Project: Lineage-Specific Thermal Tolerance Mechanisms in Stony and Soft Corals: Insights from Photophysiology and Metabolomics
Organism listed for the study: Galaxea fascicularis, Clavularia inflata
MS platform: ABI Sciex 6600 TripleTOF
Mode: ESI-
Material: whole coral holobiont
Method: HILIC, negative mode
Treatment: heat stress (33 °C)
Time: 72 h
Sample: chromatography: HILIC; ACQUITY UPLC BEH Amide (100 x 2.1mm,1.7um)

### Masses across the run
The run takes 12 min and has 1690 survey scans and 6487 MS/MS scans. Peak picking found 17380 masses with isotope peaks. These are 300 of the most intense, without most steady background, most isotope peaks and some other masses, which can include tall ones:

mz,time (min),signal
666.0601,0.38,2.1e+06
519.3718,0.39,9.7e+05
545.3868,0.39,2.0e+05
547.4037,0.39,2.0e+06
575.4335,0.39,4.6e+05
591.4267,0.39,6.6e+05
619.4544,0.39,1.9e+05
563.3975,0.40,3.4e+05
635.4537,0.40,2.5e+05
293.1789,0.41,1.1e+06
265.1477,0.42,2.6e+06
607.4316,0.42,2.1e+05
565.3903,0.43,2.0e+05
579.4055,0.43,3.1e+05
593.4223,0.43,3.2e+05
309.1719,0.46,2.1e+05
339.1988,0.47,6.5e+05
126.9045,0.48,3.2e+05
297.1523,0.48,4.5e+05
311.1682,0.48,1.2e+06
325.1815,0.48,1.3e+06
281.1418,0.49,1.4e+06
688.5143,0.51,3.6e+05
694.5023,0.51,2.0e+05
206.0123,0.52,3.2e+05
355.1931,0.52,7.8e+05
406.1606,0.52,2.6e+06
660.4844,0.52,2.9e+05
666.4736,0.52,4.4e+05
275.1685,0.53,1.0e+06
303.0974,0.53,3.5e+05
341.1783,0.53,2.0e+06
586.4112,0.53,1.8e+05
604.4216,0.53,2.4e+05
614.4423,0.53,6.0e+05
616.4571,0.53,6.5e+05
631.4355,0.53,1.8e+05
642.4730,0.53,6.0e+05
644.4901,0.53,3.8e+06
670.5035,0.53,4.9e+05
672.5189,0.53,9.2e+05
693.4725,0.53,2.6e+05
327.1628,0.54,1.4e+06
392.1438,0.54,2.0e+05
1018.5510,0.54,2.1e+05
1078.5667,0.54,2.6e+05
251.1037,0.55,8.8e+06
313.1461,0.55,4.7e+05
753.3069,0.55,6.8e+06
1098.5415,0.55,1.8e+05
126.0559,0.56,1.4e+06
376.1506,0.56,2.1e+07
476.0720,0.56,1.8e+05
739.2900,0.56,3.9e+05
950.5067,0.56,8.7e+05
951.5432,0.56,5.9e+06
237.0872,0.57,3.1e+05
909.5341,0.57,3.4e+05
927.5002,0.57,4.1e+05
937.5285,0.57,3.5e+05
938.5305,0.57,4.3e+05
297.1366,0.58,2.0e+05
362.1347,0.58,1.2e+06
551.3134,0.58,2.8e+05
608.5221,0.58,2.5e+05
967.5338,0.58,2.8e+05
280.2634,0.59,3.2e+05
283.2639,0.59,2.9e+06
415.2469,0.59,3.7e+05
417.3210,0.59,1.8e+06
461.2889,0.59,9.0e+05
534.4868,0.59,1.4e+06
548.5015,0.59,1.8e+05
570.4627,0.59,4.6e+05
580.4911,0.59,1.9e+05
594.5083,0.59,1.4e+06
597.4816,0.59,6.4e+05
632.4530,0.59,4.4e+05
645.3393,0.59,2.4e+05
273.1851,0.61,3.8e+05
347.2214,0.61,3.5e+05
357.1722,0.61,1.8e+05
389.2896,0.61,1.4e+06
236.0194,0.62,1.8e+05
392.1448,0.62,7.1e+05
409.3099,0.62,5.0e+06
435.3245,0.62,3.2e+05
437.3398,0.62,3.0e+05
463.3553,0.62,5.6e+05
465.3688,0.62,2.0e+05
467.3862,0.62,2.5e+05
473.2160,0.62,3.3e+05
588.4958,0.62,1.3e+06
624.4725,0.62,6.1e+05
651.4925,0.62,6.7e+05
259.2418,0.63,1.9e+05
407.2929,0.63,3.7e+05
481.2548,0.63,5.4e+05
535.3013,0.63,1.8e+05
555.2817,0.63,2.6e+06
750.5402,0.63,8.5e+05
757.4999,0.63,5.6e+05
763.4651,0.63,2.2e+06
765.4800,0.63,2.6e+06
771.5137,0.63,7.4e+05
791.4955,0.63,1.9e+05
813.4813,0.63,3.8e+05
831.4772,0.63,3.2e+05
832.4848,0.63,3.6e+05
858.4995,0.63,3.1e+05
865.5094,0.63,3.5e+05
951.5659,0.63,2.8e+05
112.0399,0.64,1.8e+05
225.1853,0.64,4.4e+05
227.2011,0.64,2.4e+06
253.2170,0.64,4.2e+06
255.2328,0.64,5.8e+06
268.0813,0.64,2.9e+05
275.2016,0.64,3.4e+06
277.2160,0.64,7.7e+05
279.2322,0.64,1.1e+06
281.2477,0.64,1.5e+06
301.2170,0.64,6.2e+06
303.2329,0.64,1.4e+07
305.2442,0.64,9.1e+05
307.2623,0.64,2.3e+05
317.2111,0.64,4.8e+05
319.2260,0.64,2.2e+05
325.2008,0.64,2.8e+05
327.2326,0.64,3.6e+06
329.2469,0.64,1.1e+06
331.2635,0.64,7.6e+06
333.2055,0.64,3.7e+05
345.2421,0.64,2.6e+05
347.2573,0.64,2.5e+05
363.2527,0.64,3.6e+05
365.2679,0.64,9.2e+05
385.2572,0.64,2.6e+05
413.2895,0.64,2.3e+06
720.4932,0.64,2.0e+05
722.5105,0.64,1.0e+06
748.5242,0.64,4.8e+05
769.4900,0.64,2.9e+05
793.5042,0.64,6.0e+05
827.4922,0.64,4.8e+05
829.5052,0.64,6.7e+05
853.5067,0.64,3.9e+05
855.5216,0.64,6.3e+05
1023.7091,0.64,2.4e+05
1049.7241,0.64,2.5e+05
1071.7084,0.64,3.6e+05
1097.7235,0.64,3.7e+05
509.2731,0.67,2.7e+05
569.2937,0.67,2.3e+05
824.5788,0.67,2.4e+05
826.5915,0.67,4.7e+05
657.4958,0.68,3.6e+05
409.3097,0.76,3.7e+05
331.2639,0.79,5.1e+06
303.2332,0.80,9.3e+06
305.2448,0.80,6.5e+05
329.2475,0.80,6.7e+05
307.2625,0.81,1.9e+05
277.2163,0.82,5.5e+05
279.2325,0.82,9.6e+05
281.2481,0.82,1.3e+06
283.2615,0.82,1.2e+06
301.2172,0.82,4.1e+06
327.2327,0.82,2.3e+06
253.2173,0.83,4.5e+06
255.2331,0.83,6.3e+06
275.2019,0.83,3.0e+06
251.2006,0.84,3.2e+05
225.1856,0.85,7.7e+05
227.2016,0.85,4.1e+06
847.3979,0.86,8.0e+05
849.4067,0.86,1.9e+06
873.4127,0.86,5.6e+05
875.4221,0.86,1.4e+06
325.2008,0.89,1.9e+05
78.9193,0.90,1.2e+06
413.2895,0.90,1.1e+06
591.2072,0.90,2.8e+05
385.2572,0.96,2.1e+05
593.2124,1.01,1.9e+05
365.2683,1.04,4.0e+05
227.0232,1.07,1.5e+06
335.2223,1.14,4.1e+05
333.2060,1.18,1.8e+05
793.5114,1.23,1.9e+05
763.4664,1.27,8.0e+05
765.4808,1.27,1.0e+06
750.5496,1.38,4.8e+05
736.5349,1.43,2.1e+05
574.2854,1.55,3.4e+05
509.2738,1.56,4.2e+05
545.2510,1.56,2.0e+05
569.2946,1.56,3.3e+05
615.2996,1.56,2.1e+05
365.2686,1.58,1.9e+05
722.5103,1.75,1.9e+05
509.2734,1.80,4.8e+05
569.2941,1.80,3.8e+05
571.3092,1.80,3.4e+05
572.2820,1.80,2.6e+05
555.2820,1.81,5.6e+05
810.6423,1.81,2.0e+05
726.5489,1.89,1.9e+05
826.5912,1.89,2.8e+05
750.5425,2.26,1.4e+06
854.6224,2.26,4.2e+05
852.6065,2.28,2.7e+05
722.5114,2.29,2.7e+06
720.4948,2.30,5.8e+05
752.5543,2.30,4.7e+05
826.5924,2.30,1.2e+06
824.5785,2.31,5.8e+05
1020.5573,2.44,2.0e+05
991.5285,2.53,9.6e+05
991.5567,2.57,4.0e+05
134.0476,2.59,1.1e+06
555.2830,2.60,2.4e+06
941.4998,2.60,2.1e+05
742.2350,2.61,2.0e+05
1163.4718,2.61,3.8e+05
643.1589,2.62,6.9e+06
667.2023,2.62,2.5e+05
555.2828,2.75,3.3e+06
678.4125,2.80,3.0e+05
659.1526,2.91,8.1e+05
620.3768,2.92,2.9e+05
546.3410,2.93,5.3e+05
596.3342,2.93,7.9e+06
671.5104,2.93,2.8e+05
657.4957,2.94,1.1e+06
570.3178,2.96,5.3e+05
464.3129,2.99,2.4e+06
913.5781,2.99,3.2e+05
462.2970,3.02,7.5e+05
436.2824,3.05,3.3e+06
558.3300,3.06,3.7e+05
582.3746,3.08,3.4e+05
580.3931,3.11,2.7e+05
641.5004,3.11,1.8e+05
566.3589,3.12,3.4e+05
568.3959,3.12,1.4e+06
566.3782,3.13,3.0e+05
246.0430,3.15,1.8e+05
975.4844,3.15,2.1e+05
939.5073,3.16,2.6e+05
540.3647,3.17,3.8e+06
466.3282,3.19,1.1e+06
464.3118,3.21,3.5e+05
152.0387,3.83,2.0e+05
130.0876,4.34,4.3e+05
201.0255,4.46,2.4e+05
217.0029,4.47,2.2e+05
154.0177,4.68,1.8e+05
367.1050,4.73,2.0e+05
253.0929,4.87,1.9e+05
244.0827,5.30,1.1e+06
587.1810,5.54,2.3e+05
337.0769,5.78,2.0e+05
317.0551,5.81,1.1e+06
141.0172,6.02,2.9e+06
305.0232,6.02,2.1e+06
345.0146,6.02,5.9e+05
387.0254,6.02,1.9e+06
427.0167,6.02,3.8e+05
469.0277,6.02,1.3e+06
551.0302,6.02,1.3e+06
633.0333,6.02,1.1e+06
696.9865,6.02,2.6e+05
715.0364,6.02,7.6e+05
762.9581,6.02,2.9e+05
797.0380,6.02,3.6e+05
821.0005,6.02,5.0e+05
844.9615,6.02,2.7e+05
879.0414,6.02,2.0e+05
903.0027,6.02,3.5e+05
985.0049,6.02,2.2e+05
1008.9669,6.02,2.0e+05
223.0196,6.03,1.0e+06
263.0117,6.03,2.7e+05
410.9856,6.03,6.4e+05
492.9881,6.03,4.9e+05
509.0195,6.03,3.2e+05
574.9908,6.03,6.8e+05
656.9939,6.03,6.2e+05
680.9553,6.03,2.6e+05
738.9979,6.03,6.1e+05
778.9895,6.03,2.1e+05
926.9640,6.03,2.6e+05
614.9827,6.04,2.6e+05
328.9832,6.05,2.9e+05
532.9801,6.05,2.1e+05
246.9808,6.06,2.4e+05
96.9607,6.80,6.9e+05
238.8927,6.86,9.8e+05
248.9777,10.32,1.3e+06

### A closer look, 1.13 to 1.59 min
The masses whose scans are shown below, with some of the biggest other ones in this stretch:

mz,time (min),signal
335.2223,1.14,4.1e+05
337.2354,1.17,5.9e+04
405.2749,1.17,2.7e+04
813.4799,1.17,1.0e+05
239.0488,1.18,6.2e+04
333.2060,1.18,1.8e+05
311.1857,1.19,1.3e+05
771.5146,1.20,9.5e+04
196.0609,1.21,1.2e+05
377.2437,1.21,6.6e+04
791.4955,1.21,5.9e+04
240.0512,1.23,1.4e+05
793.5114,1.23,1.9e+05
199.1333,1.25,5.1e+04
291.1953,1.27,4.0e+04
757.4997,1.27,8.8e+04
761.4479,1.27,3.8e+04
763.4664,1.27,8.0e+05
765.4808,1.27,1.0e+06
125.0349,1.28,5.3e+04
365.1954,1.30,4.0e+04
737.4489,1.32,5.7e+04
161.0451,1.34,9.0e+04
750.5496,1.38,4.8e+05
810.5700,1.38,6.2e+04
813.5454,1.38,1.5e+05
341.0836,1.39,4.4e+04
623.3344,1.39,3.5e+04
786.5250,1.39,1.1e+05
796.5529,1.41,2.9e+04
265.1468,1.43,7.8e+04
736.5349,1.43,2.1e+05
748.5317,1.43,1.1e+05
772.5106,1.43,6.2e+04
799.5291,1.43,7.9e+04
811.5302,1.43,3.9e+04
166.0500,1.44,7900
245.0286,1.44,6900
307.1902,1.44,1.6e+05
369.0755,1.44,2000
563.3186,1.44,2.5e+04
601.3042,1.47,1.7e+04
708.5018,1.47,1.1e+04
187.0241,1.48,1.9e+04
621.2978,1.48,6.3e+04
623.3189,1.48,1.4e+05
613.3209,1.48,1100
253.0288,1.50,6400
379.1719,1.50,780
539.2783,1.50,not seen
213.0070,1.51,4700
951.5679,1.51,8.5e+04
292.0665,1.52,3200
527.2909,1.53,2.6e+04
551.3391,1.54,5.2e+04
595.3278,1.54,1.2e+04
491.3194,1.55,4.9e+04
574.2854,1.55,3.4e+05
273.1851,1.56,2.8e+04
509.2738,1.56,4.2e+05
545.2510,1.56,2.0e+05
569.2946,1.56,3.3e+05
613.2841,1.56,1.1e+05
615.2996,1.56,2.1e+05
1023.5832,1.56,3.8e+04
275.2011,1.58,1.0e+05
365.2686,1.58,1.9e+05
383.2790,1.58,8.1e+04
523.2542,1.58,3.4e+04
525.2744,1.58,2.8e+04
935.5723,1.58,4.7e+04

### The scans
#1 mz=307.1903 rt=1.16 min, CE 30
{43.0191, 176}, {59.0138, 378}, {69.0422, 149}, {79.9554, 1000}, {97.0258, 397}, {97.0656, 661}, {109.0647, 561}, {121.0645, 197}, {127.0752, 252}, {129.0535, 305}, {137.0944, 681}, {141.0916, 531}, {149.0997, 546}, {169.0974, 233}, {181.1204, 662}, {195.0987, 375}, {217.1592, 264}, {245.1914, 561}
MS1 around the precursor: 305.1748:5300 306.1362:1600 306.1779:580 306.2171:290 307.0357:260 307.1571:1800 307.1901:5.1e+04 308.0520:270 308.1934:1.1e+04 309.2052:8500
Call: Best ion formula, uncertain: C18H27O4-.

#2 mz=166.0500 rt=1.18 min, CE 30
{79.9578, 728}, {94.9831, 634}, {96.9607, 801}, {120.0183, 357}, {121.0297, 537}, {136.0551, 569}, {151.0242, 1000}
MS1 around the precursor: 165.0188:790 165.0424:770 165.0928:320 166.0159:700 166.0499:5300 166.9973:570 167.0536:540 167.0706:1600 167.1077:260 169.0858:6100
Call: Best ion formula, uncertain: C8H8NO3-. Another ion of the same compound would help confirm this. Much of the strong signal is not assigned to this ion.

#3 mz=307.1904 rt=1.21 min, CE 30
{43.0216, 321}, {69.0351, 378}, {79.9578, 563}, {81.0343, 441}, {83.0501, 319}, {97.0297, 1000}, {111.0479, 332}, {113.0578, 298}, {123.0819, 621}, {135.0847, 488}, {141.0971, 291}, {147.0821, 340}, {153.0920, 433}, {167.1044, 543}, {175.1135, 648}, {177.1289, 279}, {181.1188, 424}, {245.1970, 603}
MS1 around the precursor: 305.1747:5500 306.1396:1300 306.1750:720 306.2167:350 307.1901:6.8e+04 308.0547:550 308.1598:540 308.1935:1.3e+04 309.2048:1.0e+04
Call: Best ion formula, uncertain: C18H27O4-. Confidence 0.83.
Annotated peaks: 69.0351 = C4H5O-; 81.0343 = C5H5O-; 83.0501 = C5H7O-; 97.0297 = C5H5O2-; 123.0819 = C8H11O- loss of C10H16O3; 147.0821 = C10H11O- loss of C8H16O3; 153.0920 = C9H13O2- loss of C9H14O2; 175.1135 = C12H15O- loss of C6H12O3; 177.1289 = C12H17O- loss of C6H10O3

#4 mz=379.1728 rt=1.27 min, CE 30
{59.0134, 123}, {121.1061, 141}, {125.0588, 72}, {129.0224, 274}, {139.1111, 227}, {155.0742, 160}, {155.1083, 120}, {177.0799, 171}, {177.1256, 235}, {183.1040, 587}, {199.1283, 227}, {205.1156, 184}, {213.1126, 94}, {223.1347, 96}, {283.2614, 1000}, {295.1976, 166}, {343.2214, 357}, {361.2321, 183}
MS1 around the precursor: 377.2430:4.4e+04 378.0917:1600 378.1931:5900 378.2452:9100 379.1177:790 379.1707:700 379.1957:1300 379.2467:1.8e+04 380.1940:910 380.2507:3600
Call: Best ion formula, uncertain: C18H28NaO7-. Another ion of the same compound would help confirm this. The spectrum may be mixed.

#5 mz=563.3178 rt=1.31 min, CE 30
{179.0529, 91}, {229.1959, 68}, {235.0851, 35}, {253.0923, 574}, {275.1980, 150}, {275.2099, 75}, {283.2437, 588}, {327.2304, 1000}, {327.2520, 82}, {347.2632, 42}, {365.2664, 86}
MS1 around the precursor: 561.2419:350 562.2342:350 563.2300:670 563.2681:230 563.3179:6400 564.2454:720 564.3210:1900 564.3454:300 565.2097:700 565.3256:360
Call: Best ion formula, uncertain: C31H47O9-. A better scan would help confirm this. Confidence 0.71.
Annotated peaks: 229.1959 = C17H25-; 253.0923 = C9H17O8-; 275.1980 = C18H27O2-; 283.2437 = C21H31-; 327.2304 = C22H31O2-; 327.2520 = C19H35O4-; 365.2664 = C22H37O4- loss of C9H10O5

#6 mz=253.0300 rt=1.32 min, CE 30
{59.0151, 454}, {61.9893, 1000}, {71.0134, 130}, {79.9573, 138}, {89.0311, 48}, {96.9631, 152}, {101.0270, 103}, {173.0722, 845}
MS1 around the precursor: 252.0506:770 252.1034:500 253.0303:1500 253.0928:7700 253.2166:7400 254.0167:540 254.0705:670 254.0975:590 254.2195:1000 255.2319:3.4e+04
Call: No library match. No formula scored well. Precursor loses SO3 to 173.0722. Low-mass fragments fit 71.0134 C3H3O2-, 59.0151 C2H3O2-. The spectrum may be mixed.

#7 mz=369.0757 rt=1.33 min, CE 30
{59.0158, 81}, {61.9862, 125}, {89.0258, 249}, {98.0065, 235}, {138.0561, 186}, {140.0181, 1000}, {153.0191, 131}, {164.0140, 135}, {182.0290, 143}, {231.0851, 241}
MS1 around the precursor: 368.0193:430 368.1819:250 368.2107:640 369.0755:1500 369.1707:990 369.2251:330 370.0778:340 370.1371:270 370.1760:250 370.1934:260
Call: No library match. Tentative formulas, best first: C15H17N2O7S-, score 0.61. If C15H17N2O7S-: fragment formulas: 153.0191 C7H5O4-, 138.0561 C7H8NO2-, 98.0065 C4H4NS-, 89.0258 C3H5O3-. The spectrum may be mixed.

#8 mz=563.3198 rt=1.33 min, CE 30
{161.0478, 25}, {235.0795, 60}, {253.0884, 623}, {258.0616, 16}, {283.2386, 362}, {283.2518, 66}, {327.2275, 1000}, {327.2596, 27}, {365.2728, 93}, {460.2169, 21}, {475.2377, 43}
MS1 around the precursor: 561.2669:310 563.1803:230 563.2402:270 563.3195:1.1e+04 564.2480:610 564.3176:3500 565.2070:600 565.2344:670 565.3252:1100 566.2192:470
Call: Best ion formula, uncertain: C31H47O9-. A better scan would help confirm this. Much of the strong signal is not assigned to this ion.

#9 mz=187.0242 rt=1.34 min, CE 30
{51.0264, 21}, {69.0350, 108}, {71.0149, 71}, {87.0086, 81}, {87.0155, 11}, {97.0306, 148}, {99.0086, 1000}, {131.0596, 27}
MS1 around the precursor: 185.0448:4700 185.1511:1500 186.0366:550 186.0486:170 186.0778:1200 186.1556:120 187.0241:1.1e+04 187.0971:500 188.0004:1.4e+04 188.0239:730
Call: C7H7O6-; most likely C7H8O6 as [M-H]-. No structure assigned. Confidence 0.98.
Annotated peaks: 69.0350 = C4H5O- loss of C3H2O5; 71.0149 = C3H3O2- loss of C4H4O4; 87.0086 = C3H3O3- loss of C4H4O3; 97.0306 = C5H5O2- loss of C2H2O4; 99.0086 = C4H3O3- loss of C3H4O3
Chance of each structure for C7H8O6 [M-H]-: 2,4-dioxoheptanedioic acid, O=C(O)CCC(=O)CC(=O)C(=O)O (in silico) 12%; 2,4-dihydroxy-6-methylidene-5-oxooxane-2-carboxylic acid, C=C1OC(O)(C(=O)O)CC(O)C1=O 4%; not listed 84%

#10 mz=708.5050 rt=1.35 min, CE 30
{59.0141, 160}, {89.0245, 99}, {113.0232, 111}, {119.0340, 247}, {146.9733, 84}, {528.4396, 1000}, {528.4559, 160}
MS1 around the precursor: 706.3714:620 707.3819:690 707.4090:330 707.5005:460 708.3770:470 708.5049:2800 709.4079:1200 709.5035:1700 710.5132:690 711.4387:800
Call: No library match. No formula scored well. Precursor loses C6H12O6 to 528.4396. Low-mass fragments fit 59.0141 C2H3O2-.

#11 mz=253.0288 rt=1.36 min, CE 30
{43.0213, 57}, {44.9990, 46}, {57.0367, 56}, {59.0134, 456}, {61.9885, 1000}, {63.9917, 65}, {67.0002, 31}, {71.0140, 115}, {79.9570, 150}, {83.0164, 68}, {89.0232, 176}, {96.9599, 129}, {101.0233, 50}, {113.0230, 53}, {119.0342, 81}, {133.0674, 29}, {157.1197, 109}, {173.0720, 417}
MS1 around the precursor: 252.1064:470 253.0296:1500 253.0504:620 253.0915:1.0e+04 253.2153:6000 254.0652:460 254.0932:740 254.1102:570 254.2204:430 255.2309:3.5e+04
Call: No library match. Tentative formulas, best first: C10H9N2O4S-, score 0.57. If C10H9N2O4S-: fragment formulas: 173.0720 C10H9N2O-, 113.0230 C5H5O3-, 101.0233 C4H5O3-, 96.9599 HO4S-, 89.0232 C3H5O3-, 71.0140 C3H3O2-, 59.0134 C2H3O2-, 44.9990 CHO2-. Precursor loses SO3 to 173.0720. The spectrum may be mixed.

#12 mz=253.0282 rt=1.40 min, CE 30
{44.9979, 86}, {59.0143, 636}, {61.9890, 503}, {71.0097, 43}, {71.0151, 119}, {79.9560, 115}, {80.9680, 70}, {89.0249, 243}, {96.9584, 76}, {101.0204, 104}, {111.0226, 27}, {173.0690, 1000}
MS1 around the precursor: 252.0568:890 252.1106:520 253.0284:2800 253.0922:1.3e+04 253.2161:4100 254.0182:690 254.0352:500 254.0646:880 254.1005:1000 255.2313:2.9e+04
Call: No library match. No formula scored well. Low-mass fragments fit 71.0151 C3H3O2-, 59.0143 C2H3O2-. The spectrum may be mixed.

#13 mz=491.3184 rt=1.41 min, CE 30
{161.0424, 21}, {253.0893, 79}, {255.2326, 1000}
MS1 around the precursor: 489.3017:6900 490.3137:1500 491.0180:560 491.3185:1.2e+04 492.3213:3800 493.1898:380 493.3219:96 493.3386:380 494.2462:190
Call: Tentatively the lipid MGMG 16:0 (C25H48O9, [M-H]-). Confidence 0.55.
Annotated peaks: 255.2326 = C16H31O2-

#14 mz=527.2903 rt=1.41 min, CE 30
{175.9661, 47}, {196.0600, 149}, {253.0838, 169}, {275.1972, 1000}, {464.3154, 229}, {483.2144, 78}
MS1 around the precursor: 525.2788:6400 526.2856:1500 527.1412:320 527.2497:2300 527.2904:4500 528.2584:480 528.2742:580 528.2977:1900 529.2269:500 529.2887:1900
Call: Best ion formula, uncertain: C27H43O10-. Another ion of the same compound would help confirm this.

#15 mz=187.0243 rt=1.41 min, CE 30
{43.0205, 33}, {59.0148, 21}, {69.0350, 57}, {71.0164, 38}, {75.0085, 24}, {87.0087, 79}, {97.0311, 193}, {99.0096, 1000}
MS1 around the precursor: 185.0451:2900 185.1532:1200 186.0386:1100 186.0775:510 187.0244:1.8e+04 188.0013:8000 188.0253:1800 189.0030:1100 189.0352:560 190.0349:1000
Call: C7H7O6-; most likely C7H8O6 as [M-H]-. No structure assigned. Confidence 0.98.
Annotated peaks: 69.0350 = C4H5O- loss of C3H2O5; 87.0087 = C3H3O3- loss of C4H4O3; 97.0311 = C5H5O2- loss of C2H2O4; 99.0096 = C4H3O3- loss of C3H4O3
Chance of each structure for C7H8O6 [M-H]-: 2,4-dioxoheptanedioic acid, O=C(O)CCC(=O)CC(=O)C(=O)O (in silico) 12%; 2,4-dihydroxy-6-methylidene-5-oxooxane-2-carboxylic acid, C=C1OC(O)(C(=O)O)CC(O)C1=O 4%; not listed 84%

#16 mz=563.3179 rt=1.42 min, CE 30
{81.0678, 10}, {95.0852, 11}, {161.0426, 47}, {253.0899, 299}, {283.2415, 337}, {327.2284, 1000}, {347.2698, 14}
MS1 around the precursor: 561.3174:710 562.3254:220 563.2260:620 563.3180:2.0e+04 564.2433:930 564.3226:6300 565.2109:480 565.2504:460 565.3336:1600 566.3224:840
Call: Best ion formula, uncertain: C31H47O9-. A better scan would help confirm this. Much of the strong signal is not assigned to this ion.

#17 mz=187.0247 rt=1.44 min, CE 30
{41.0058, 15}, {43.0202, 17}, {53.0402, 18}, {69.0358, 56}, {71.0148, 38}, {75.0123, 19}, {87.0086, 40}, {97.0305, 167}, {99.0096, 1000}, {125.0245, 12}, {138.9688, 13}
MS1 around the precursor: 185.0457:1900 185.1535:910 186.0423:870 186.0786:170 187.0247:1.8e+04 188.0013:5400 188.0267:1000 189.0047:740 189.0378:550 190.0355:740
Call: C7H7O6-; most likely C7H8O6 as [M-H]-. No structure assigned. Confidence 0.98.
Annotated peaks: 69.0358 = C4H5O- loss of C3H2O5; 87.0086 = C3H3O3- loss of C4H4O3; 97.0305 = C5H5O2- loss of C2H2O4; 99.0096 = C4H3O3- loss of C3H4O3
Chance of each structure for C7H8O6 [M-H]-: 2,4-dioxoheptanedioic acid, O=C(O)CCC(=O)CC(=O)C(=O)O (in silico) 12%; 2,4-dihydroxy-6-methylidene-5-oxooxane-2-carboxylic acid, C=C1OC(O)(C(=O)O)CC(O)C1=O 4%; not listed 84%

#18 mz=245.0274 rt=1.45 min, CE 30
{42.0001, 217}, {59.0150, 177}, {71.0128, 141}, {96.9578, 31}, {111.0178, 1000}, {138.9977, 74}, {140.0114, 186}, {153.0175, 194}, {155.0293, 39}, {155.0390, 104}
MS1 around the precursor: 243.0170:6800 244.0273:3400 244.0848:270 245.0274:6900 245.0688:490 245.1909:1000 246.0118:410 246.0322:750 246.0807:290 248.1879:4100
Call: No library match. No formula scored well. Low-mass fragments fit 71.0128 C3H3O2-, 59.0150 C2H3O2-.

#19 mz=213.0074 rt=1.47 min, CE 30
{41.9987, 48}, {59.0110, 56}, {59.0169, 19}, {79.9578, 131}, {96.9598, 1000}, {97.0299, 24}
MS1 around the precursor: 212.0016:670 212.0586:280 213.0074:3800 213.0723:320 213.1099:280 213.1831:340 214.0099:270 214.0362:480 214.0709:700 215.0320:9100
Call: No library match. Tentative formulas, best first: C5H9O7S-, score 0.32.

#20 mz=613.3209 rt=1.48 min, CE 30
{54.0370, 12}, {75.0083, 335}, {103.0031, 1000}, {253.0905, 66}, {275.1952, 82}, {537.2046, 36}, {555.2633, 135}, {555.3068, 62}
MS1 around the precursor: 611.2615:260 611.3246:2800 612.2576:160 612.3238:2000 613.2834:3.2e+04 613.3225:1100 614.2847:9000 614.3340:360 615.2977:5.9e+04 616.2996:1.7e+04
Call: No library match. No formula scored well. Low-mass fragments fit 103.0031 C3H3O4-, 75.0083 C2H3O3-. The spectrum may be mixed.

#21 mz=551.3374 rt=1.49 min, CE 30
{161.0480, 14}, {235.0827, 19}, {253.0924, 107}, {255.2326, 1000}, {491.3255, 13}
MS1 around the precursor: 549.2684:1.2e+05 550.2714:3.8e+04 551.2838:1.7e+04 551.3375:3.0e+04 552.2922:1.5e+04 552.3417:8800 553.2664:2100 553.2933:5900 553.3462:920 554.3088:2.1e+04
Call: Comes out with scan 13, and the two masses fit one molecule, C25H48O9, as [M-H]- there and [M+CH3COO]- here. From this scan alone: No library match. Tentative formulas, best first: C27H51O11-, score 0.16.

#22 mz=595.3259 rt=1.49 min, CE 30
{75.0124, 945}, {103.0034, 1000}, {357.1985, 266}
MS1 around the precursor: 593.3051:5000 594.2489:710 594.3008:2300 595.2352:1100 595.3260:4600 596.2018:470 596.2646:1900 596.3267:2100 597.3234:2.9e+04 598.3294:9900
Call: Best ion formula, uncertain: C28H52O11P-. Another ion of the same compound would help confirm this.

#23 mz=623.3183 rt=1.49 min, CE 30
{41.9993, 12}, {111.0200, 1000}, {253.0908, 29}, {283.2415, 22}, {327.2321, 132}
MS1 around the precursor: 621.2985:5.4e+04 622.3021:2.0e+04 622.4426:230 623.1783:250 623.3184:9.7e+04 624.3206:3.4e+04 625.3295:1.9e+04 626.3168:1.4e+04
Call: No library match. Tentative formulas, best first: C31H47N2O11-, score 0.10.

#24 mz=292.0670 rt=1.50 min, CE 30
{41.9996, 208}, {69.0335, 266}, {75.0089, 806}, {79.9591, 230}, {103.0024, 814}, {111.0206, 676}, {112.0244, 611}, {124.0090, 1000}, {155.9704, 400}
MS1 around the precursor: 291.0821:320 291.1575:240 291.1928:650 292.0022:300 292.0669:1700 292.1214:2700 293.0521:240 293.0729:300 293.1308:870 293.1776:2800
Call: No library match. Tentative formulas, best first: C9H15N3O6P-, score 0.14. Low-mass fragments fit 103.0024 C3H3O4-, 75.0089 C2H3O3-. The spectrum may be mixed.

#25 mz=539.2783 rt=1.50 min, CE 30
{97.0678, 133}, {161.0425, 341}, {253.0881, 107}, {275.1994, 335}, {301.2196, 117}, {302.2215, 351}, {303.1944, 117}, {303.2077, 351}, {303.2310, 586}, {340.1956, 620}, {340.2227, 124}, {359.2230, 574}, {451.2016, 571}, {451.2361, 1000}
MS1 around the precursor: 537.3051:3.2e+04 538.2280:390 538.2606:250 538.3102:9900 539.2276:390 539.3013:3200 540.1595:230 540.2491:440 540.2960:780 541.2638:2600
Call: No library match. Tentative formulas, best first: C27H43N2O7S-, score 0.09.

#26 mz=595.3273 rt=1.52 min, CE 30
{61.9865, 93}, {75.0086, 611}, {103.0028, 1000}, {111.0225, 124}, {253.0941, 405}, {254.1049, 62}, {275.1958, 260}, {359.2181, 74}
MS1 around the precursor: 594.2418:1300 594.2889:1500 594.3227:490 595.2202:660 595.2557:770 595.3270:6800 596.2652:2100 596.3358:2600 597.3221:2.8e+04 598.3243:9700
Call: Best ion formula, uncertain: C28H52O11P-. Another ion of the same compound would help confirm this. Confidence 0.57.
Annotated peaks: 75.0086 = C2H3O3-; 103.0028 = C3H3O4-; 253.0941 = C9H17O8-; 359.2181 = C15H36O7P-

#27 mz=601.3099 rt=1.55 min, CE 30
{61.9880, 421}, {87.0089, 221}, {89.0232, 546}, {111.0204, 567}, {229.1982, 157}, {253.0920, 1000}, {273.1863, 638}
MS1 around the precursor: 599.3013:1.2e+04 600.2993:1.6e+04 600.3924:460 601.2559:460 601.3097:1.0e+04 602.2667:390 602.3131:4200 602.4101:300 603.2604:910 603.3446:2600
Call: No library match. Tentative formulas, best first: C32H45N2O9-, score 0.12. Low-mass fragments fit 89.0232 C3H5O3-, 87.0089 C3H3O3-.

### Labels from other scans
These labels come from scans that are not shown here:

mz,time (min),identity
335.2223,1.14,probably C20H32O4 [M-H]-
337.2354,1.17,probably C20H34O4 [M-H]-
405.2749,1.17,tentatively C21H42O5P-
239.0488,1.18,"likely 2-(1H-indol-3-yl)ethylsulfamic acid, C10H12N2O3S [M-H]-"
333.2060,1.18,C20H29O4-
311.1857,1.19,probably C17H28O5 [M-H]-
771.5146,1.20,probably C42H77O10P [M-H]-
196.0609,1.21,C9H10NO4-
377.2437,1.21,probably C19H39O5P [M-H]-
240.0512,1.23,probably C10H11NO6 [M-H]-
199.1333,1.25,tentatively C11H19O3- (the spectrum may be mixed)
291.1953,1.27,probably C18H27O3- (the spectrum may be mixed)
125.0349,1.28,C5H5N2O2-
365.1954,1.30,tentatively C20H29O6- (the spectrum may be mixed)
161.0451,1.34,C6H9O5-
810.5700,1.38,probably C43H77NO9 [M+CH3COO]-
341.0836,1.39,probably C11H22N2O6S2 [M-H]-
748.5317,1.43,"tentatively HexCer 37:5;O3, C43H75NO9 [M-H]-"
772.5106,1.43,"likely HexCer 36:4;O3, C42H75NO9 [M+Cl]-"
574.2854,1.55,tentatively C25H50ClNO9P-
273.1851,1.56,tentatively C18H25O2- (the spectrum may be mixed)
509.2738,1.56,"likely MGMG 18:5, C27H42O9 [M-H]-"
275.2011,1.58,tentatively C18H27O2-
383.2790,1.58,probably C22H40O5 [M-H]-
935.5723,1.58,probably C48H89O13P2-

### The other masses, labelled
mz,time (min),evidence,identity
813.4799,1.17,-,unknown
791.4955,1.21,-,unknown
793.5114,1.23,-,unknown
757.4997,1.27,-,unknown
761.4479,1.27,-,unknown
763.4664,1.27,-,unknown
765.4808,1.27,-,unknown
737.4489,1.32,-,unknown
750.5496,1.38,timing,probably [M-H]- of the molecule that gives 810.5700 (C43H77NO9)
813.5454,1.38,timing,probably [M+NO3]- of the molecule that gives 810.5700 (C43H77NO9)
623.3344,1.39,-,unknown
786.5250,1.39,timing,probably [M+Cl]- of the molecule that gives 810.5700 (C43H77NO9)
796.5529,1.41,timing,probably [M+CH3COO]- of the molecule that gives 772.5106 (likely HexCer 36:4;O3)
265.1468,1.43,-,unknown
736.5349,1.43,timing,probably [M-H]- of the molecule that gives 772.5106 (likely HexCer 36:4;O3)
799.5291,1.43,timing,probably [M+NO3]- of the molecule that gives 772.5106 (likely HexCer 36:4;O3)
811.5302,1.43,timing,probably [M+NO3]- of the molecule that gives 748.5317 (tentatively HexCer 37:5;O3)
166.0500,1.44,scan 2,tentatively C8H8NO3- (the spectrum may be mixed)
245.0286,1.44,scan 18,unknown
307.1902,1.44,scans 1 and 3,tentatively C18H27O4-
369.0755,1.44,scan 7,unknown
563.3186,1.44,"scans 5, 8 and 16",tentatively C31H47O9-
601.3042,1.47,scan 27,unknown
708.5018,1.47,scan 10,unknown
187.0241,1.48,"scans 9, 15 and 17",probably C7H8O6 [M-H]-
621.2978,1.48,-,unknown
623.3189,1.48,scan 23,unknown
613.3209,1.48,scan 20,unknown
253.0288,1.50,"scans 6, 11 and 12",unknown
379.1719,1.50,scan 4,tentatively C18H28NaO7- (the spectrum may be mixed)
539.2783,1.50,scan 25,unknown
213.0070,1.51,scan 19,unknown
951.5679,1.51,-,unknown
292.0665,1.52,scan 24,unknown
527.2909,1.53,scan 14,tentatively C27H43O10-
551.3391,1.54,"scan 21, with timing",probably [M+CH3COO]- of the molecule that gives 491.3194 (tentatively MGMG 16:0)
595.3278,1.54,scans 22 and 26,tentatively C28H52O11P-
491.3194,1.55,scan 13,"tentatively MGMG 16:0, C25H48O9 [M-H]-"
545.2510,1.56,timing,probably [M+Cl]- of the molecule that gives 509.2738 (likely MGMG 18:5)
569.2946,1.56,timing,probably [M+CH3COO]- of the molecule that gives 509.2738 (likely MGMG 18:5)
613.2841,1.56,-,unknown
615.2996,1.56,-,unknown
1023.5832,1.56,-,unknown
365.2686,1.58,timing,probably [M-H-H2O]- of the molecule that gives 383.2790 (C22H40O5)
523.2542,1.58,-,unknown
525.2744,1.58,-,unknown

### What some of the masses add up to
- At 1.38 min, 4 masses probably come from one molecule, C43H77NO9: 810.5700 [M+CH3COO]-, 750.5496 [M-H]-, 786.5250 [M+Cl]- and 813.5454 [M+NO3]-.
- At 1.43 min, 4 masses probably come from one molecule, likely HexCer 36:4;O3 (C42H75NO9): 772.5106 [M+Cl]-, 736.5349 [M-H]-, 796.5529 [M+CH3COO]- and 799.5291 [M+NO3]-.
- At 1.43 min, 2 masses probably come from one molecule, tentatively HexCer 37:5;O3 (C43H75NO9): 748.5317 [M-H]- and 811.5302 [M+NO3]-.
- At 1.55 min, 2 masses probably come from one molecule, tentatively MGMG 16:0 (C25H48O9): 491.3194 [M-H]- and 551.3391 [M+CH3COO]-.
- At 1.56 min, 3 masses probably come from one molecule, likely MGMG 18:5 (C27H42O9): 509.2738 [M-H]-, 569.2946 [M+CH3COO]- and 545.2510 [M+Cl]-.
- At 1.58 min, 2 masses probably come from one molecule, C22H40O5: 383.2790 [M-H]- and 365.2686 [M-H-H2O]-.